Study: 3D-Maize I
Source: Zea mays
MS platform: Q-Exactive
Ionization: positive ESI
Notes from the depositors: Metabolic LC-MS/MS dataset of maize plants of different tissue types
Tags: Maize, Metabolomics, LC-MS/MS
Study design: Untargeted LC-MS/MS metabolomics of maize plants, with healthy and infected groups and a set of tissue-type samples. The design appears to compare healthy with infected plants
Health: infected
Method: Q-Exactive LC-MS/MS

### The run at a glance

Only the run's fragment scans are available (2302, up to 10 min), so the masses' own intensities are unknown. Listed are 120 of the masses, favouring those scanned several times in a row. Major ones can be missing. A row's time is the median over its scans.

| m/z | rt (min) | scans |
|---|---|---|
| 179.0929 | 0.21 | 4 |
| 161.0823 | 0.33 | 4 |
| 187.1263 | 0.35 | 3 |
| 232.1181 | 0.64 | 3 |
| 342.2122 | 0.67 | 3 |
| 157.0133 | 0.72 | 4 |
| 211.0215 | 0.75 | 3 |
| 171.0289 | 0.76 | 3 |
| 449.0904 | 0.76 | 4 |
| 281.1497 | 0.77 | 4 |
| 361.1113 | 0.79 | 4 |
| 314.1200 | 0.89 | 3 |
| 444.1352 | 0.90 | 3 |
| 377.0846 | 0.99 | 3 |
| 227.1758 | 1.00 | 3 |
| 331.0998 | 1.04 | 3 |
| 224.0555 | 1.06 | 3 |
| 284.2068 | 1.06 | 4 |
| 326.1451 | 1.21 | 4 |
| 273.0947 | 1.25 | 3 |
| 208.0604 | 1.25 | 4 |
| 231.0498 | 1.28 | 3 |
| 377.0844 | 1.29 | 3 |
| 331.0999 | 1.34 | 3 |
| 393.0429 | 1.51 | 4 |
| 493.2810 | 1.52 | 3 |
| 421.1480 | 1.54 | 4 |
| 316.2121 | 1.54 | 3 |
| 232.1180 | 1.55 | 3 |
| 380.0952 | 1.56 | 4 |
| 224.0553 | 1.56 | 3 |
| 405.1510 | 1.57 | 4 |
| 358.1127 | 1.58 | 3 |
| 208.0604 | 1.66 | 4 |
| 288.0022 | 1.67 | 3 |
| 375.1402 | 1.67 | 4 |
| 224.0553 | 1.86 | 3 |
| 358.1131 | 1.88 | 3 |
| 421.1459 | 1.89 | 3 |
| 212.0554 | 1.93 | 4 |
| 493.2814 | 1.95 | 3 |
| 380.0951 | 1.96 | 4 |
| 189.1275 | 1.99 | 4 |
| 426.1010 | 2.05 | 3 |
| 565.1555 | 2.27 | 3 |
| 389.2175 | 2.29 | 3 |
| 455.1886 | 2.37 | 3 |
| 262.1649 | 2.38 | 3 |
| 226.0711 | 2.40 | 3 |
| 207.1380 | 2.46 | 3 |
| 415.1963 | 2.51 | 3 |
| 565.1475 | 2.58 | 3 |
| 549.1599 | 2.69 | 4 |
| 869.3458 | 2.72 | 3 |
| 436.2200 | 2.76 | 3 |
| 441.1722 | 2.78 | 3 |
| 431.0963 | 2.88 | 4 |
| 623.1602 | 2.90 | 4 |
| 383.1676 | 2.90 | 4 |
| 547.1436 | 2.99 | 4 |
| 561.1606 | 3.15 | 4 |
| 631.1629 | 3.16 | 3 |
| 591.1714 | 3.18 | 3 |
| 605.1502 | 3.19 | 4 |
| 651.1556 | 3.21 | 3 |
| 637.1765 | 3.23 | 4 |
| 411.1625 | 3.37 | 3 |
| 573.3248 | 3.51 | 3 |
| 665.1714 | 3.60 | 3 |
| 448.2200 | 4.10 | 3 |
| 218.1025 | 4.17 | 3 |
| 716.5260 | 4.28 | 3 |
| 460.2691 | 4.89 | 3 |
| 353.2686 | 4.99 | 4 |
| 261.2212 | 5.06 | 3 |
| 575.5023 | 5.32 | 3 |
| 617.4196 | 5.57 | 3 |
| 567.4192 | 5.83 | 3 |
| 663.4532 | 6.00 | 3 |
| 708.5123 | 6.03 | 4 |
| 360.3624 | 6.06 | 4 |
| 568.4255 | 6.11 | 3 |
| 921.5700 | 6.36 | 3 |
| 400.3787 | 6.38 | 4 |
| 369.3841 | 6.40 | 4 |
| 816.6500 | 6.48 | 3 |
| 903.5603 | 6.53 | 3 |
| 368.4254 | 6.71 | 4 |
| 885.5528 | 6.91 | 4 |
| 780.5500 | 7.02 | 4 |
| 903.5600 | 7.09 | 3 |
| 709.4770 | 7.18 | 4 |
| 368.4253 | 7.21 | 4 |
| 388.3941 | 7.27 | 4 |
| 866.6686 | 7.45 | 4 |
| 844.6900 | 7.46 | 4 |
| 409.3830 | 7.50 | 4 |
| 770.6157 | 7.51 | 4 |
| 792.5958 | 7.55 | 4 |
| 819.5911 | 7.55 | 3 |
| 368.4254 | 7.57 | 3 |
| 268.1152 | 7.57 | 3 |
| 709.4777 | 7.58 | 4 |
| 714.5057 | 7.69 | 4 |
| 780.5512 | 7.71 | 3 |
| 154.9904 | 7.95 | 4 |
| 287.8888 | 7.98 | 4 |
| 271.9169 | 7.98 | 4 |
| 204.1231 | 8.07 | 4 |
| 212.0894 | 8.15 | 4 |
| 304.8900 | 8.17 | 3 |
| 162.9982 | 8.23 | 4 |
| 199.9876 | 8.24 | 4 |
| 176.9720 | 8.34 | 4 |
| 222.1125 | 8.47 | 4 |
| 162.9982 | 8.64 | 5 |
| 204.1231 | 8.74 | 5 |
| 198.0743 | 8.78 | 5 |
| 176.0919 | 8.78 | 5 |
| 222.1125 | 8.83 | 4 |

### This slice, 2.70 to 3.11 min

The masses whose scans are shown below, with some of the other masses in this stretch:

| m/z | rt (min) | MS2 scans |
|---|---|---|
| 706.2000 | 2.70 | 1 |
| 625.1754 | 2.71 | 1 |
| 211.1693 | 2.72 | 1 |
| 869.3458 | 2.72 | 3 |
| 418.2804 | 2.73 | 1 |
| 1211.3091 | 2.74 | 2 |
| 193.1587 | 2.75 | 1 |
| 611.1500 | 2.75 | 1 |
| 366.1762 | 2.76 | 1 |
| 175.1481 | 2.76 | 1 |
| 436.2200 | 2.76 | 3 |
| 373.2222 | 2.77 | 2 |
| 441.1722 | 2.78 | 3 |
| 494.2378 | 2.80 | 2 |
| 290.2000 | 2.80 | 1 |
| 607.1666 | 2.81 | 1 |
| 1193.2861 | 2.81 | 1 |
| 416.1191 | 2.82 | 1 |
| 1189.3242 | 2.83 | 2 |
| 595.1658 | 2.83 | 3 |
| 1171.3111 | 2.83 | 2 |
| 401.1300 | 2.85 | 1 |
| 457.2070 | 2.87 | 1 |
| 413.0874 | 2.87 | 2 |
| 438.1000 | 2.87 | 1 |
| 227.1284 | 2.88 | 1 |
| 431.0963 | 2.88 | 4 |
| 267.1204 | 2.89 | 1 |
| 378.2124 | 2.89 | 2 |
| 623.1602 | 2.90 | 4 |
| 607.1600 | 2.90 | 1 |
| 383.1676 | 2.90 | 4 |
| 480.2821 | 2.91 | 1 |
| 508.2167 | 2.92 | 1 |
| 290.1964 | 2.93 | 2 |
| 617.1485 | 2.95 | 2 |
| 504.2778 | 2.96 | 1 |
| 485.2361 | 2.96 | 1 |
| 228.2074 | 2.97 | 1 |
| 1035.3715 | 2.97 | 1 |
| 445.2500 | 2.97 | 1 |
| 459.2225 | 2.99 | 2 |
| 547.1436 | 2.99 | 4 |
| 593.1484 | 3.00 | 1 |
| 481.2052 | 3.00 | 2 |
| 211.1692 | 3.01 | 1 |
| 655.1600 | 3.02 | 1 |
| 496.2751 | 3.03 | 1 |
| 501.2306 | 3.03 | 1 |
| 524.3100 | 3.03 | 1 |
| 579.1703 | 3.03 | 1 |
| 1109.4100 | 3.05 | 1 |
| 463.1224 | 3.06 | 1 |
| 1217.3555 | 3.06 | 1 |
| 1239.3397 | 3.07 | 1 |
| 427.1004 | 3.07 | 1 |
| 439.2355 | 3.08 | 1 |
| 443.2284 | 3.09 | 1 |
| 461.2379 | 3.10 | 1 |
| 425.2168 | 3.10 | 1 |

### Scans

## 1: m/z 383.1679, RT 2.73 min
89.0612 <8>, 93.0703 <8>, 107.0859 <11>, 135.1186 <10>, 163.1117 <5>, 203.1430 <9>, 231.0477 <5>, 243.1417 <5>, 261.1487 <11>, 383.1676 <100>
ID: Ion formula probably C17H28NaO8+. A better scan would help confirm this.

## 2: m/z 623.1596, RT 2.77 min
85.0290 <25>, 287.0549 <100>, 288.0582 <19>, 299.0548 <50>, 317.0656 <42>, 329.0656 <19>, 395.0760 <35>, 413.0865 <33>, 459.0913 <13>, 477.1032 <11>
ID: Likely formula C28H30O16 ([M+H]+, ion C28H31O16+). (p = 0.94).
Annotated peaks:
85.0290 C4H5O2+
287.0549 C15H11O6+
299.0548 C16H11O6+
317.0656 C16H13O7+
329.0656 C17H13O7+
395.0760 C21H15O8+
413.0865 C21H17O9+
459.0913 C22H19O11+ (loss of C6H12O5)
477.1032 C22H21O12+ (loss of C6H10O4)

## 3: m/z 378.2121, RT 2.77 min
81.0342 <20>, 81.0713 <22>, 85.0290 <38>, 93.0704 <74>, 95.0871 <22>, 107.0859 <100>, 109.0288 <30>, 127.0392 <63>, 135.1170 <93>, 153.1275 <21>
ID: Level 3: related to the [M+NH4]+ ion of 2-(hydroxymethyl)-6-[4-(hydroxymethyl)-1-propan-2-ylcyclohex-3-en-1-yl]oxyoxane-3,4,5-triol, CC(C)C1(OC2OC(CO)C(O)C(O)C2O)CC=C(CO)CC1, with +CO (+27.9949 Da). (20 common, 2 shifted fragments) Ion C17H32NO8+, neutral C17H28O8. The formula is firmer than the structure.
Annotated peaks:
81.0342 C5H5O+
85.0290 C4H5O2+
93.0704 C7H9+
107.0859 C8H11+
109.0288 C6H5O2+
127.0392 C6H7O3+
135.1170 C10H15+
153.1275 C10H17O+

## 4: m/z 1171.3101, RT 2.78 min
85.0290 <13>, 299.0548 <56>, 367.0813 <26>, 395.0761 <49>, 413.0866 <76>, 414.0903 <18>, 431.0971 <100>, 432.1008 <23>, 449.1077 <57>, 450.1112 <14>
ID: Ion formula probably C54H59O29+. This ion alone may not settle the call. (p = 0.88).
Annotated peaks:
85.0290 C4H5O2+
299.0548 C16H11O6+
367.0813 C20H15O7+
395.0761 C21H15O8+
413.0866 C21H17O9+
431.0971 C21H19O10+
449.1077 C21H21O11+

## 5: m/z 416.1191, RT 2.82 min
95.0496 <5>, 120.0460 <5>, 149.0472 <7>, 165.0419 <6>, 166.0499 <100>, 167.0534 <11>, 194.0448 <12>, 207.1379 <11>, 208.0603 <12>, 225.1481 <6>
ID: Likely formula C17H21NO11 ([M+H]+, ion C17H22NO11+). (p = 0.91).
Annotated peaks:
95.0496 C6H7O+
166.0499 C8H8NO3+
194.0448 C9H8NO4+
207.1379 C13H19O2+
208.0603 C10H10NO4+

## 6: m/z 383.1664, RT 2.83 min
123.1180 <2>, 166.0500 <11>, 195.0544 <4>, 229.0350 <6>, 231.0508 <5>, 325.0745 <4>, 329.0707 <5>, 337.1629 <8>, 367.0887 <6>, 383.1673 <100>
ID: Appears at about the same time as scan 3, and the two masses fit one molecule, C17H28O8, as [M+NH4]+ there and [M+Na]+ here. So this ion is probably C17H28NaO8+.

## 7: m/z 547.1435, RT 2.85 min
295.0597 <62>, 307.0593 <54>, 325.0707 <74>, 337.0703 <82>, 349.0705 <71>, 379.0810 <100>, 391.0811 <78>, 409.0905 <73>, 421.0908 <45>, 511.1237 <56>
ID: [M+H-H2O]+ of C26H28O14; a weak lead is Isoschaftoside, O=c1cc(-c2ccc(O)cc2)oc2c(C3OC(CO)C(O)C(O)C3O)c(O)c(C3OCC(O)C(O)C3O)c(O)c12 or something close to it. A better scan would help confirm this. (p = 0.56).
Annotated peaks:
295.0597 C17H11O5+
307.0593 C18H11O5+
325.0707 C18H13O6+
337.0703 C19H13O6+
349.0705 C20H13O6+ (loss of C6H14O7)
379.0810 C21H15O7+ (loss of C5H12O6)
421.0908 C23H17O8+
511.1237 C26H23O11+ (loss of 2 H2O)

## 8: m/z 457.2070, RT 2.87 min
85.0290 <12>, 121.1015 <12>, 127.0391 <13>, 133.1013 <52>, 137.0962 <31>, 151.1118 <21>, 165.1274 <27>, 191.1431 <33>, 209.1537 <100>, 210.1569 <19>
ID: Ion formula C22H33O10+; adduct and structure open. (p = 1.00). Likely class: Fatty Acyls.
Annotated peaks:
85.0290 C4H5O2+
121.1015 C9H13+
127.0391 C6H7O3+
133.1013 C10H13+
137.0962 C9H13O+
151.1118 C10H15O+
165.1274 C11H17O+
191.1431 C13H19O+
209.1537 C13H21O2+

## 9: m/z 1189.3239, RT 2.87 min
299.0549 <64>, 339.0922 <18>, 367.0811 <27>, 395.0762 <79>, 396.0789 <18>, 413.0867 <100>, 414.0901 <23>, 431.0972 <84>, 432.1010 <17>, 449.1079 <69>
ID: Ion formula C54H61O30+; adduct and structure open. (p = 0.99). Likely class: Flavonoids.
Annotated peaks:
299.0549 C16H11O6+
339.0922 C12H19O11+
367.0811 C20H15O7+
395.0762 C21H15O8+
413.0867 C21H17O9+
431.0972 C21H19O10+
449.1079 C21H21O11+

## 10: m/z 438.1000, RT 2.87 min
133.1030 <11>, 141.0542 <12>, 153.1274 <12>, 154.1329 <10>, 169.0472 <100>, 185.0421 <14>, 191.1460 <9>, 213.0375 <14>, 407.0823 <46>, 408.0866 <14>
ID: Appears at about the same time as scan 5, and together they fit one molecule, C17H21NO11, as [M+H]+ there and [M+Na]+ here. So this ion is probably C17H21NNaO11+.
Annotated peaks:
141.0542 C7H9O3+
153.1274 C10H17O+
169.0472 C6H10NaO4+
185.0421 C6H10NaO5+
213.0375 C7H10NaO6+
407.0823 C16H18NNaO10+•

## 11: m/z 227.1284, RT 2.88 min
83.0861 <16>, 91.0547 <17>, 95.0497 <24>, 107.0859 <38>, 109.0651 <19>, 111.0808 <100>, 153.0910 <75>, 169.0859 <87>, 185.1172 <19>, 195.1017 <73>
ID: Ion formula C12H19O4+; adduct and structure open. (p = 1.00). Likely class: Keto acids and derivatives.
Annotated peaks:
83.0861 C6H11+ (loss of C6H8O4)
91.0547 C7H7+ (loss of C5H12O4)
95.0497 C6H7O+ (loss of C6H12O3)
107.0859 C8H11+ (loss of C4H8O4)
109.0651 C7H9O+ (loss of C5H10O3)
111.0808 C7H11O+ (loss of C5H8O3)
153.0910 C9H13O2+ (loss of C3H6O2)
169.0859 C9H13O3+ (loss of C3H6O)
185.1172 C10H17O3+ (loss of C2H2O)
195.1017 C11H15O3+ (loss of CH4O)

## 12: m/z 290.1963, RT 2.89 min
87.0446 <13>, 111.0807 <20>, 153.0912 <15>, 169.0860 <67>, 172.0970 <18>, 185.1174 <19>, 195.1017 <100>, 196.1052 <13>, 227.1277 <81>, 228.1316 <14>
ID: Ion formula probably C14H28NO5+. (p = 0.56).
Annotated peaks:
87.0446 C4H7O2+
111.0807 C7H11O+ (loss of C7H17NO4)
153.0912 C9H13O2+
172.0970 C8H14NO3+ (loss of C6H14O2)
185.1174 C10H17O3+ (loss of C4H11NO2)
195.1017 C11H15O3+
227.1277 C12H19O4+

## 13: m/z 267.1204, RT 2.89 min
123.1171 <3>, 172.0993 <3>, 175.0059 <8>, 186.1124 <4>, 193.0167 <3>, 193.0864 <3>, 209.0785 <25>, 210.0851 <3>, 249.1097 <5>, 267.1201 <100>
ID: Ion formula probably C12H20NaO5+. A better scan would help confirm this. (p = 0.77).
Annotated peaks:
123.1171 C9H15+ (loss of C3H5NaO5)
193.0864 C11H13O3+
209.0785 C9H14NaO4+ (loss of C3H6O)
249.1097 C12H18NaO4+ (loss of H2O)
267.1201 C12H20NaO5+ (precursor)

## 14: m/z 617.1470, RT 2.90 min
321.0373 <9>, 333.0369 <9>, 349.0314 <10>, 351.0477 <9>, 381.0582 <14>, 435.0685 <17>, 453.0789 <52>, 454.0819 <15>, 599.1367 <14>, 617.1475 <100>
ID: Likely 2''-O-rhamnosylisoorietin, CC1OC(OC2C(c3c(O)cc4oc(-c5ccc(O)c(O)c5)cc(=O)c4c3O)OC(CO)C(O)C2O)C(O)C(O)C1O or a close isomer (C27H30O15, [M+Na]+). (p = 0.85).
Annotated peaks:
321.0373 C16H10NaO6+
333.0369 C17H10NaO6+
349.0314 C17H10NaO7+
351.0477 C17H12NaO7+
381.0582 C18H14NaO8+
435.0685 C21H16NaO9+ (loss of C6H14O6)
453.0789 C21H18NaO10+ (loss of C6H12O5)
599.1367 C27H28NaO14+ (loss of H2O)
617.1475 C27H30NaO15+ (precursor)
Structure candidates for C27H30O15 [M+Na]+, most likely first:
2''-O-rhamnosylisoorietin, CC1OC(OC2C(c3c(O)cc4oc(-c5ccc(O)c(O)c5)cc(=O)c4c3O)OC(CO)C(O)C2O)C(O)C(O)C1O (33%)
Orientin 2''-O-rhamnoside, CC1OC(OC2C(c3c(O)cc(O)c4c(=O)cc(-c5ccc(O)c(O)c5)oc34)OC(CO)C(O)C2O)C(O)C(O)C1O (4%)
other (63%)

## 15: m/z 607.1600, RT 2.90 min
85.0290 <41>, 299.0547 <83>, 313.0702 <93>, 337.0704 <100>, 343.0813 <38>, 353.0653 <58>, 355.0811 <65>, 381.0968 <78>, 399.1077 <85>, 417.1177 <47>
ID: Tentative formulas, best first: C35H27O10+, score 0.54. The first would be C35H26O10 as [M+H]+. Under C35H27O10+: peaks explained: 399.1077 C21H19O8+, 381.0968 C21H17O7+, 355.0811 C19H15O7+, 353.0653 C19H13O7+, 343.0813 C18H15O7+, 337.0704 C19H13O6+, 313.0702 C17H13O6+, 299.0547 C16H11O6+, 85.0290 C4H5O2+. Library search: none.

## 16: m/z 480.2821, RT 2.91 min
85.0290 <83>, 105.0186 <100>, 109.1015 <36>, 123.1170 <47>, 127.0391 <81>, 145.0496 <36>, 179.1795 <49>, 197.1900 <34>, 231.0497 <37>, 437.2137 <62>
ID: Likely formula C22H38O10 ([M+NH4]+, ion C22H42NO10+). (p = 0.98).
Annotated peaks:
85.0290 C4H5O2+
105.0186 C3H5O4+
109.1015 C8H13+
123.1170 C9H15+
127.0391 C6H7O3+
145.0496 C6H9O4+
179.1795 C13H23+
197.1900 C13H25O+
231.0497 C9H11O7+

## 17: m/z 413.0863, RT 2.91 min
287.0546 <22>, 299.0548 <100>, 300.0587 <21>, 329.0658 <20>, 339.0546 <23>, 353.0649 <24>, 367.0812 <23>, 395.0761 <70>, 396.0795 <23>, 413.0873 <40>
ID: Ion formula C21H17O9+; adduct and structure open. (p = 0.99).
Annotated peaks:
287.0546 C15H11O6+ (loss of C6H6O3)
299.0548 C16H11O6+ (loss of C5H6O3)
329.0658 C17H13O7+ (loss of C4H4O2)
353.0649 C19H13O7+ (loss of C2H4O2)
367.0812 C20H15O7+ (loss of CH2O2)
395.0761 C21H15O8+ (loss of H2O)
413.0873 C21H17O9+ (precursor)

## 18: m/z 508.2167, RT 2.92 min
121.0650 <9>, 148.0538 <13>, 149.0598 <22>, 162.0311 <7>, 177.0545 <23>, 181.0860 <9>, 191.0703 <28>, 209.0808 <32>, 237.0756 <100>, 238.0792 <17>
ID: Likely formula C25H30O10 ([M+NH4]+, ion C25H34NO10+). (p = 0.81).
Annotated peaks:
121.0650 C8H9O+
149.0598 C9H9O2+
177.0545 C10H9O3+
181.0860 C10H13O3+
191.0703 C11H11O3+
209.0808 C11H13O4+
237.0756 C12H13O5+

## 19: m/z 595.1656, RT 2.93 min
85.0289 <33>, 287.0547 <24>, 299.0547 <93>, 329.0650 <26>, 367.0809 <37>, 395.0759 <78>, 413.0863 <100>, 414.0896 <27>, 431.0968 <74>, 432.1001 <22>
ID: Ion formula C27H31O15+; adduct and structure open. (p = 1.00).
Annotated peaks:
85.0289 C4H5O2+
287.0547 C15H11O6+
299.0547 C16H11O6+
329.0650 C17H13O7+
367.0809 C20H15O7+
413.0863 C21H17O9+ (loss of C6H14O6)
431.0968 C21H19O10+ (loss of C6H12O5)

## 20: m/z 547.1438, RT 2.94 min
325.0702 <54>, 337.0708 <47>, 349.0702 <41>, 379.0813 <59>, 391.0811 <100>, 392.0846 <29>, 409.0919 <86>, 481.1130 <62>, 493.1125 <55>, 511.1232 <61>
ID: Ion formula C26H27O13+; adduct and structure open. (p = 1.00).
Annotated peaks:
325.0702 C18H13O6+
337.0708 C19H13O6+
349.0702 C20H13O6+ (loss of C6H14O7)
379.0813 C21H15O7+ (loss of C5H12O6)
409.0919 C22H17O8+ (loss of C4H10O5)
481.1130 C25H21O10+
493.1125 C26H21O10+ (loss of 3 H2O)
511.1232 C26H23O11+ (loss of 2 H2O)

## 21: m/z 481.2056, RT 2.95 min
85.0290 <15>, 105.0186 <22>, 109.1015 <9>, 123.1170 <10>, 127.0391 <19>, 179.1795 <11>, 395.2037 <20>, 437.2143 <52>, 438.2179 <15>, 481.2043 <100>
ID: Likely formula C22H34O10 ([M+Na]+, ion C22H34NaO10+). (p = 0.77).
Annotated peaks:
85.0290 C4H5O2+
105.0186 C3H5O4+
109.1015 C8H13+
123.1170 C9H15+
127.0391 C6H7O3+
179.1795 C13H23+
395.2037 C19H32NaO7+ (loss of C3H2O3)
437.2143 C21H34NaO8+ (loss of CO2)
481.2043 C22H34NaO10+ (precursor)

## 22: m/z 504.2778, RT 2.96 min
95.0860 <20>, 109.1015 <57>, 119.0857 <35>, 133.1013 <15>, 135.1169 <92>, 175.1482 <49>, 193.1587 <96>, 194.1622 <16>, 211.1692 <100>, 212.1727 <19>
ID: Likely formula C24H38O10 ([M+NH4]+, ion C24H42NO10+). (p = 0.94). Likely class: Fatty Acyls.
Annotated peaks:
95.0860 C7H11+
109.1015 C8H13+
119.0857 C9H11+
133.1013 C10H13+
135.1169 C10H15+
175.1482 C13H19+
193.1587 C13H21O+
211.1692 C13H23O2+

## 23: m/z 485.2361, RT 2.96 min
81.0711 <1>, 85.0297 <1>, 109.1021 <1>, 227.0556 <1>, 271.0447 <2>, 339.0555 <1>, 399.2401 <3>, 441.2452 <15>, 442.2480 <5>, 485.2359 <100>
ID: Comes out with scan 16, and the two masses fit one molecule, C22H38O10, as [M+NH4]+ there and [M+Na]+ here. Without that clue: Low-mass fragments fit 109.1021 C8H13+. No formula scored well. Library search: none.

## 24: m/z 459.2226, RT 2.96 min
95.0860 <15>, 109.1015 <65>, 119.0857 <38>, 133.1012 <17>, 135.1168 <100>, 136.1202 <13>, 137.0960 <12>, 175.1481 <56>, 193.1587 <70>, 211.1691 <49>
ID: Comes out with scan 21, and together they fit one molecule, C22H34O10, as [M+Na]+ there and [M+H]+ here. [M+H]+ of C22H34O10; a weak lead is CC1=CC(=O)CC(C)(C)C1CCC(C)OC1OC(COC(=O)CC(=O)O)C(O)C(O)C1O or something close to it. (p = 0.69). Likely class: Fatty Acyls.
Annotated peaks:
95.0860 C7H11+
109.1015 C8H13+
119.0857 C9H11+
133.1012 C10H13+
135.1168 C10H15+
137.0960 C9H13O+
175.1481 C13H19+
193.1587 C13H21O+
211.1691 C13H23O2+

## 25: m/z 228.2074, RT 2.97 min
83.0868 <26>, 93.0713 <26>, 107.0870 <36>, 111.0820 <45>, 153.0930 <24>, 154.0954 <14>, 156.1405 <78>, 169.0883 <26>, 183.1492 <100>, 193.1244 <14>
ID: Ion formula probably C12H26N3O+. A better scan would help confirm this.

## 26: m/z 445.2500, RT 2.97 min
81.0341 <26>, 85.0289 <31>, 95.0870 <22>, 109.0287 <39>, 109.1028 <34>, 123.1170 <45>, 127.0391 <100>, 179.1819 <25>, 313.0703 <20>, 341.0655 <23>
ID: Low-mass fragments fit 127.0391 C6H7O3+, 123.1170 C9H15+, 109.0287 C6H5O2+, 85.0289 C4H5O2+, 81.0341 C5H5O+. No formula scored well. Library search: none.

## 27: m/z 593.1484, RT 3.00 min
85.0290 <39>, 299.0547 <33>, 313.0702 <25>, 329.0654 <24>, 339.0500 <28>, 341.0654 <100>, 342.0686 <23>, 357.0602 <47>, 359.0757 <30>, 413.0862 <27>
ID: Likely formula C27H28O15 ([M+H]+, ion C27H29O15+). (p = 0.97). Likely class: Flavonoids.
Annotated peaks:
85.0290 C4H5O2+
299.0547 C16H11O6+
313.0702 C17H13O6+
329.0654 C17H13O7+
339.0500 C18H11O7+
341.0654 C18H13O7+
357.0602 C18H13O8+
359.0757 C18H15O8+
413.0862 C21H17O9+ (loss of C6H12O6)

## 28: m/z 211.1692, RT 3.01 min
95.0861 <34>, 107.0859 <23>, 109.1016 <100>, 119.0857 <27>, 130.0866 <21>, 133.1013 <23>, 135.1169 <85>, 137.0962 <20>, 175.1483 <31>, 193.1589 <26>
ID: Ion formula C13H23O2+; adduct and structure open. (p = 1.00).
Annotated peaks:
95.0861 C7H11+ (loss of C6H12O2)
107.0859 C8H11+ (loss of C5H12O2)
109.1016 C8H13+ (loss of C5H10O2)
133.1013 C10H13+
135.1169 C10H15+ (loss of C3H8O2)
137.0962 C9H13O+ (loss of C4H10O)
175.1483 C13H19+ (loss of 2 H2O)
193.1589 C13H21O+ (loss of H2O)

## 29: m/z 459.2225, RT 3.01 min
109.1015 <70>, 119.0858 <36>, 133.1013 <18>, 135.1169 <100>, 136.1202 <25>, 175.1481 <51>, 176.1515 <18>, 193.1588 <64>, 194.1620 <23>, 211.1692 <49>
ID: Elutes with scan 21, and the two masses fit one molecule, C22H34O10, as [M+Na]+ there and [M+H]+ here. [M+H]+ of C22H34O10; a weak lead is CC1=CC(=O)CC(C)(C)C1CCC(C)OC1OC(COC(=O)CC(=O)O)C(O)C(O)C1O or something close to it. (p = 0.67).
Annotated peaks:
109.1015 C8H13+
119.0858 C9H11+
133.1013 C10H13+
135.1169 C10H15+
175.1481 C13H19+
193.1588 C13H21O+
211.1692 C13H23O2+

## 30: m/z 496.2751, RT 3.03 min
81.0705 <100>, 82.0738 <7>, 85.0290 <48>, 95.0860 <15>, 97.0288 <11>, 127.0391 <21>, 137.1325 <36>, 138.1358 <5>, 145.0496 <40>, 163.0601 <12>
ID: [M+NH4]+ of C22H38O11; a weak lead is Jasminoside N, CC(C)=CCCC(C)=CCOC1OC(COC2OC(CO)C(O)C(O)C2O)C(O)C(O)C1O or something close to it. (p = 0.51). Likely class: Prenol lipids.
Annotated peaks:
81.0705 C6H9+
85.0290 C4H5O2+
95.0860 C7H11+
97.0288 C5H5O2+
127.0391 C6H7O3+
137.1325 C10H17+
145.0496 C6H9O4+
163.0601 C6H11O5+
Structure candidates for C22H38O11 [M+NH4]+, most likely first:
Jasminoside N, CC(C)=CCCC(C)=CCOC1OC(COC2OC(CO)C(O)C(O)C2O)C(O)C(O)C1O (12%)
C=CC(C)(CCC=C(C)C)OC1OC(CO)C(OC2OC(CO)C(O)C(O)C2O)C(O)C1O (9%)
CC(C)=CCCC(C)=CCOC1OC(CO)C(OC2OC(CO)C(O)C(O)C2O)C(O)C1O (6%)
C=CC(C)(CCC=C(C)C)OC1OC(COC2OC(CO)C(O)C(O)C2O)C(O)C(O)C1O (in silico) (3%)
other (70%)

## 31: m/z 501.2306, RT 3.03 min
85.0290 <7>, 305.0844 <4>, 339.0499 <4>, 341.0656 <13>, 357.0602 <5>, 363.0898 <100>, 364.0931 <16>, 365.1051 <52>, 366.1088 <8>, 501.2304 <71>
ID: Elutes with scan 30, and the two masses fit one molecule, C22H38O11, as [M+NH4]+ there and [M+Na]+ here. That would make the ion C22H38NaO11+.
Annotated peaks:
85.0290 C4H5O2+
305.0844 C10H18NaO9+ (loss of C12H20O2)
363.0898 C12H20NaO11+ (loss of C10H18)
365.1051 C12H22NaO11+ (loss of C10H16)
501.2304 C22H38NaO11+ (precursor)
Structure candidates for C22H38O11 [M+Na]+, most likely first:
C=CC(C)(CCC=C(C)C)OC1OC(COC2OC(CO)C(O)C(O)C2O)C(O)C(O)C1O (in silico) (9%)
Jasminoside N, CC(C)=CCCC(C)=CCOC1OC(COC2OC(CO)C(O)C(O)C2O)C(O)C(O)C1O (6%)
C=CC(C)(CCC=C(C)C)OC1OC(CO)C(OC2OC(CO)C(O)C(O)C2O)C(O)C1O (6%)
other (79%)

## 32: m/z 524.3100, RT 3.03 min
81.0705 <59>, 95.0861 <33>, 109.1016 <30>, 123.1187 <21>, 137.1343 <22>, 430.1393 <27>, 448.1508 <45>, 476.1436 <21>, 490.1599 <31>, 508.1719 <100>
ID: Low-mass fragments fit 109.1016 C8H13+, 95.0861 C7H11+, 81.0705 C6H9+. No formula scored well. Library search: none.

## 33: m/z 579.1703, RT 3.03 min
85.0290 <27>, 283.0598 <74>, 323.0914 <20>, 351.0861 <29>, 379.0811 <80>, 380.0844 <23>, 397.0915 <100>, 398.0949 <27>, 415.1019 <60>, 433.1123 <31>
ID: Likely isovitexin 2''-O-rhamnoside, CC1OC(OC2C(c3c(O)cc4oc(-c5ccc(O)cc5)cc(=O)c4c3O)OC(CO)C(O)C2O)C(O)C(O)C1O or a close isomer (C27H30O14, [M+H]+). (p = 0.70).
Annotated peaks:
85.0290 C4H5O2+
283.0598 C16H11O5+
323.0914 C19H15O5+
351.0861 C20H15O6+
397.0915 C21H17O8+ (loss of C6H14O6)
415.1019 C21H19O9+ (loss of C6H12O5)
433.1123 C21H21O10+ (loss of C6H10O4)

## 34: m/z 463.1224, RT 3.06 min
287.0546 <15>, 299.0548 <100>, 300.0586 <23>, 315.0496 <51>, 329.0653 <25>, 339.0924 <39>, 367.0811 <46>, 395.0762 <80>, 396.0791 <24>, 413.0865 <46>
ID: Ion formula C22H23O11+; adduct and structure open. (p = 0.99).
Annotated peaks:
287.0546 C15H11O6+ (loss of C7H12O5)
299.0548 C16H11O6+ (loss of C6H12O5)
315.0496 C16H11O7+ (loss of C6H12O4)
329.0653 C17H13O7+ (loss of C5H10O4)
367.0811 C20H15O7+
395.0762 C21H15O8+
413.0865 C21H17O9+

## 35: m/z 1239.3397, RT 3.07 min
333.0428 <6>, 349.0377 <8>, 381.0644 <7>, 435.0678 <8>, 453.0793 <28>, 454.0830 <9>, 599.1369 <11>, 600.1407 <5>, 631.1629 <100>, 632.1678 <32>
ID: Ion formula probably C56H64NaO30+. Some main peaks are unassigned, so the spectrum may be mixed.

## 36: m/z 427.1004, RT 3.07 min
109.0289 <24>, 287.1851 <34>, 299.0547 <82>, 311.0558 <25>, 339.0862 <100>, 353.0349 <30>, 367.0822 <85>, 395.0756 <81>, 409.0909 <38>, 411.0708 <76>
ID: Ion formula probably C22H19O9+. Possibly formed in the source. (p = 0.74).
Annotated peaks:
109.0289 C6H5O2+
299.0547 C16H11O6+ (loss of C6H8O3)
311.0558 C17H11O6+ (loss of C5H8O3)
339.0862 C19H15O6+ (loss of C3H4O3)
367.0822 C20H15O7+ (loss of C2H4O2)
395.0756 C21H15O8+ (loss of CH4O)
409.0909 C22H17O8+ (loss of H2O)
411.0708 C21H15O9+ (loss of CH4)

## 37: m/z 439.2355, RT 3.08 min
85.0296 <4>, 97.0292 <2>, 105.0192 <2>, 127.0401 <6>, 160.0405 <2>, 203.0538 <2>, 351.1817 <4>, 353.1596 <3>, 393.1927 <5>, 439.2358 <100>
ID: Low-mass fragments fit 105.0192 C3H5O4+, 97.0292 C5H5O2+. No formula scored well. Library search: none.

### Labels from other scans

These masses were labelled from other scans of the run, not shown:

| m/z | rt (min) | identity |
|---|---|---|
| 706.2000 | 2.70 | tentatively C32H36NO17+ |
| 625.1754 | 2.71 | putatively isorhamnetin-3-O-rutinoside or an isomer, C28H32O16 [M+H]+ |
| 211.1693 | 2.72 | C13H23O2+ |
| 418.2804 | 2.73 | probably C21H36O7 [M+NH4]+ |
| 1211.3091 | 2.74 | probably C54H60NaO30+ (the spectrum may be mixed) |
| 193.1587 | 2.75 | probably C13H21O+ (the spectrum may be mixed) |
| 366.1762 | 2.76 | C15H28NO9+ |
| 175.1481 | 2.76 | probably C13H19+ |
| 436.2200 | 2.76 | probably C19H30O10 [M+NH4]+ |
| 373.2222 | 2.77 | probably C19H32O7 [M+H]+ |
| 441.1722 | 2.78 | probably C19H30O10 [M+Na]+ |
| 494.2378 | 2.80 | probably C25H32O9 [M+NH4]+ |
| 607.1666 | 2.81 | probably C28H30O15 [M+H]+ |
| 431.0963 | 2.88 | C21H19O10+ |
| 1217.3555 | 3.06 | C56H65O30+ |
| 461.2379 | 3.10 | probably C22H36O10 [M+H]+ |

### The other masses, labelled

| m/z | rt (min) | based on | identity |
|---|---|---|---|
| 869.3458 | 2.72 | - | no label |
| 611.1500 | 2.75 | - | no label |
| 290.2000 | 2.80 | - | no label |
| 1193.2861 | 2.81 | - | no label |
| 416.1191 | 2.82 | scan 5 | probably C17H21NO11 [M+H]+ |
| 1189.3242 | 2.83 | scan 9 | C54H61O30+ |
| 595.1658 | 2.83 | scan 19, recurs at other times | C27H31O15+ (perhaps background, or a peak's tail) |
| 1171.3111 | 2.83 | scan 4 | tentatively C54H59O29+ |
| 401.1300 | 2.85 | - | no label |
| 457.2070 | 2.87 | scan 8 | C22H33O10+ |
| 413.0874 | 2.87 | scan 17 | C21H17O9+ |
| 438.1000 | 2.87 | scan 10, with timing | probably [M+Na]+ of the molecule that gives 416.1191 (C17H21NO11) |
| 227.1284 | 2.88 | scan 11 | C12H19O4+ |
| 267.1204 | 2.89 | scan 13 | tentatively C12H20NaO5+ |
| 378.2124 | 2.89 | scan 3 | probably C17H28O8 [M+NH4]+ |
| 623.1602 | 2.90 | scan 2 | probably C28H30O16 [M+H]+ |
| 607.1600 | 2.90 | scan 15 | no label |
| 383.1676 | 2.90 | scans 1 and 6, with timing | probably [M+Na]+ of the molecule that gives 378.2124 (C17H28O8) |
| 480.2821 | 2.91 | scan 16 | probably C22H38O10 [M+NH4]+ |
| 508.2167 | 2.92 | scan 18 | probably C25H30O10 [M+NH4]+ |
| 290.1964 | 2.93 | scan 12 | tentatively C14H28NO5+ |
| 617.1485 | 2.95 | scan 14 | likely 2''-O-rhamnosylisoorietin or an isomer, C27H30O15 [M+Na]+ |
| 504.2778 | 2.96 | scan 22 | probably C24H38O10 [M+NH4]+ |
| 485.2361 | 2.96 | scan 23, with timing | probably [M+Na]+ of the molecule that gives 480.2821 (C22H38O10) |
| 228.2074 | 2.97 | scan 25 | tentatively C12H26N3O+ |
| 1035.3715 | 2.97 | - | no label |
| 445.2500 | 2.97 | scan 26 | no label |
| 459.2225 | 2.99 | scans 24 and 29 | tentatively CC1=CC(=O)CC(C)(C)C1CCC(C)OC1OC(COC(=O)CC(=O)O)C(O)C(O)C1O or an isomer, C22H34O10 [M+H]+ |
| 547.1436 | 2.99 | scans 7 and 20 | tentatively Isoschaftoside or an isomer, C26H28O14 [M+H-H2O]+ |
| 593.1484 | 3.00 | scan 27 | probably C27H28O15 [M+H]+ |
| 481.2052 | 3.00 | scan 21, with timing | probably [M+Na]+ of the molecule that gives 459.2225 (C22H34O10) |
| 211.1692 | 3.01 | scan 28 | C13H23O2+ |
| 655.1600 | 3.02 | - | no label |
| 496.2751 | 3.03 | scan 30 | tentatively Jasminoside N or an isomer, C22H38O11 [M+NH4]+ |
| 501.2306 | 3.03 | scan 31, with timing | probably [M+Na]+ of the molecule that gives 496.2751 (tentatively Jasminoside N or an isomer) |
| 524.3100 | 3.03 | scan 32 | no label |
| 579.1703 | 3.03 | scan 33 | likely isovitexin 2''-O-rhamnoside or an isomer, C27H30O14 [M+H]+ |
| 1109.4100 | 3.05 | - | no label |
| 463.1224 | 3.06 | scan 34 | C22H23O11+ |
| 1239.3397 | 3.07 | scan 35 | tentatively C56H64NaO30+ (the spectrum may be mixed) |
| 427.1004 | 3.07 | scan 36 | tentatively C22H19O9+ |
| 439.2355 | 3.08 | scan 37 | no label |
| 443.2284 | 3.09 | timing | probably [M+H-H2O]+ of the molecule that gives 461.2379 (C22H36O10) |
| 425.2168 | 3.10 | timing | probably [M+H-2H2O]+ of the molecule that gives 461.2379 (C22H36O10) |

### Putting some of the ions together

- At 2.82 min, 2 masses probably come from one molecule, C17H21NO11: 416.1191 [M+H]+ and 438.1000 [M+Na]+.
- At 2.89 min, 2 masses probably come from one molecule, C17H28O8: 378.2124 [M+NH4]+ and 383.1676 [M+Na]+.
- At 2.91 min, 2 masses probably come from one molecule, C22H38O10: 480.2821 [M+NH4]+ and 485.2361 [M+Na]+.
- At 2.99 min, 2 masses probably come from one molecule, tentatively CC1=CC(=O)CC(C)(C)C1CCC(C)OC1OC(COC(=O)CC(=O)O)C(O)C(O)C1O or an isomer (C22H34O10): 459.2225 [M+H]+ and 481.2052 [M+Na]+.
- At 3.03 min, 2 masses probably come from one molecule, tentatively Jasminoside N or an isomer (C22H38O11): 496.2751 [M+NH4]+ and 501.2306 [M+Na]+.
- At 3.10 min, 3 masses probably come from one molecule, C22H36O10: 461.2379 [M+H]+, 443.2284 [M+H-H2O]+ and 425.2168 [M+H-2H2O]+.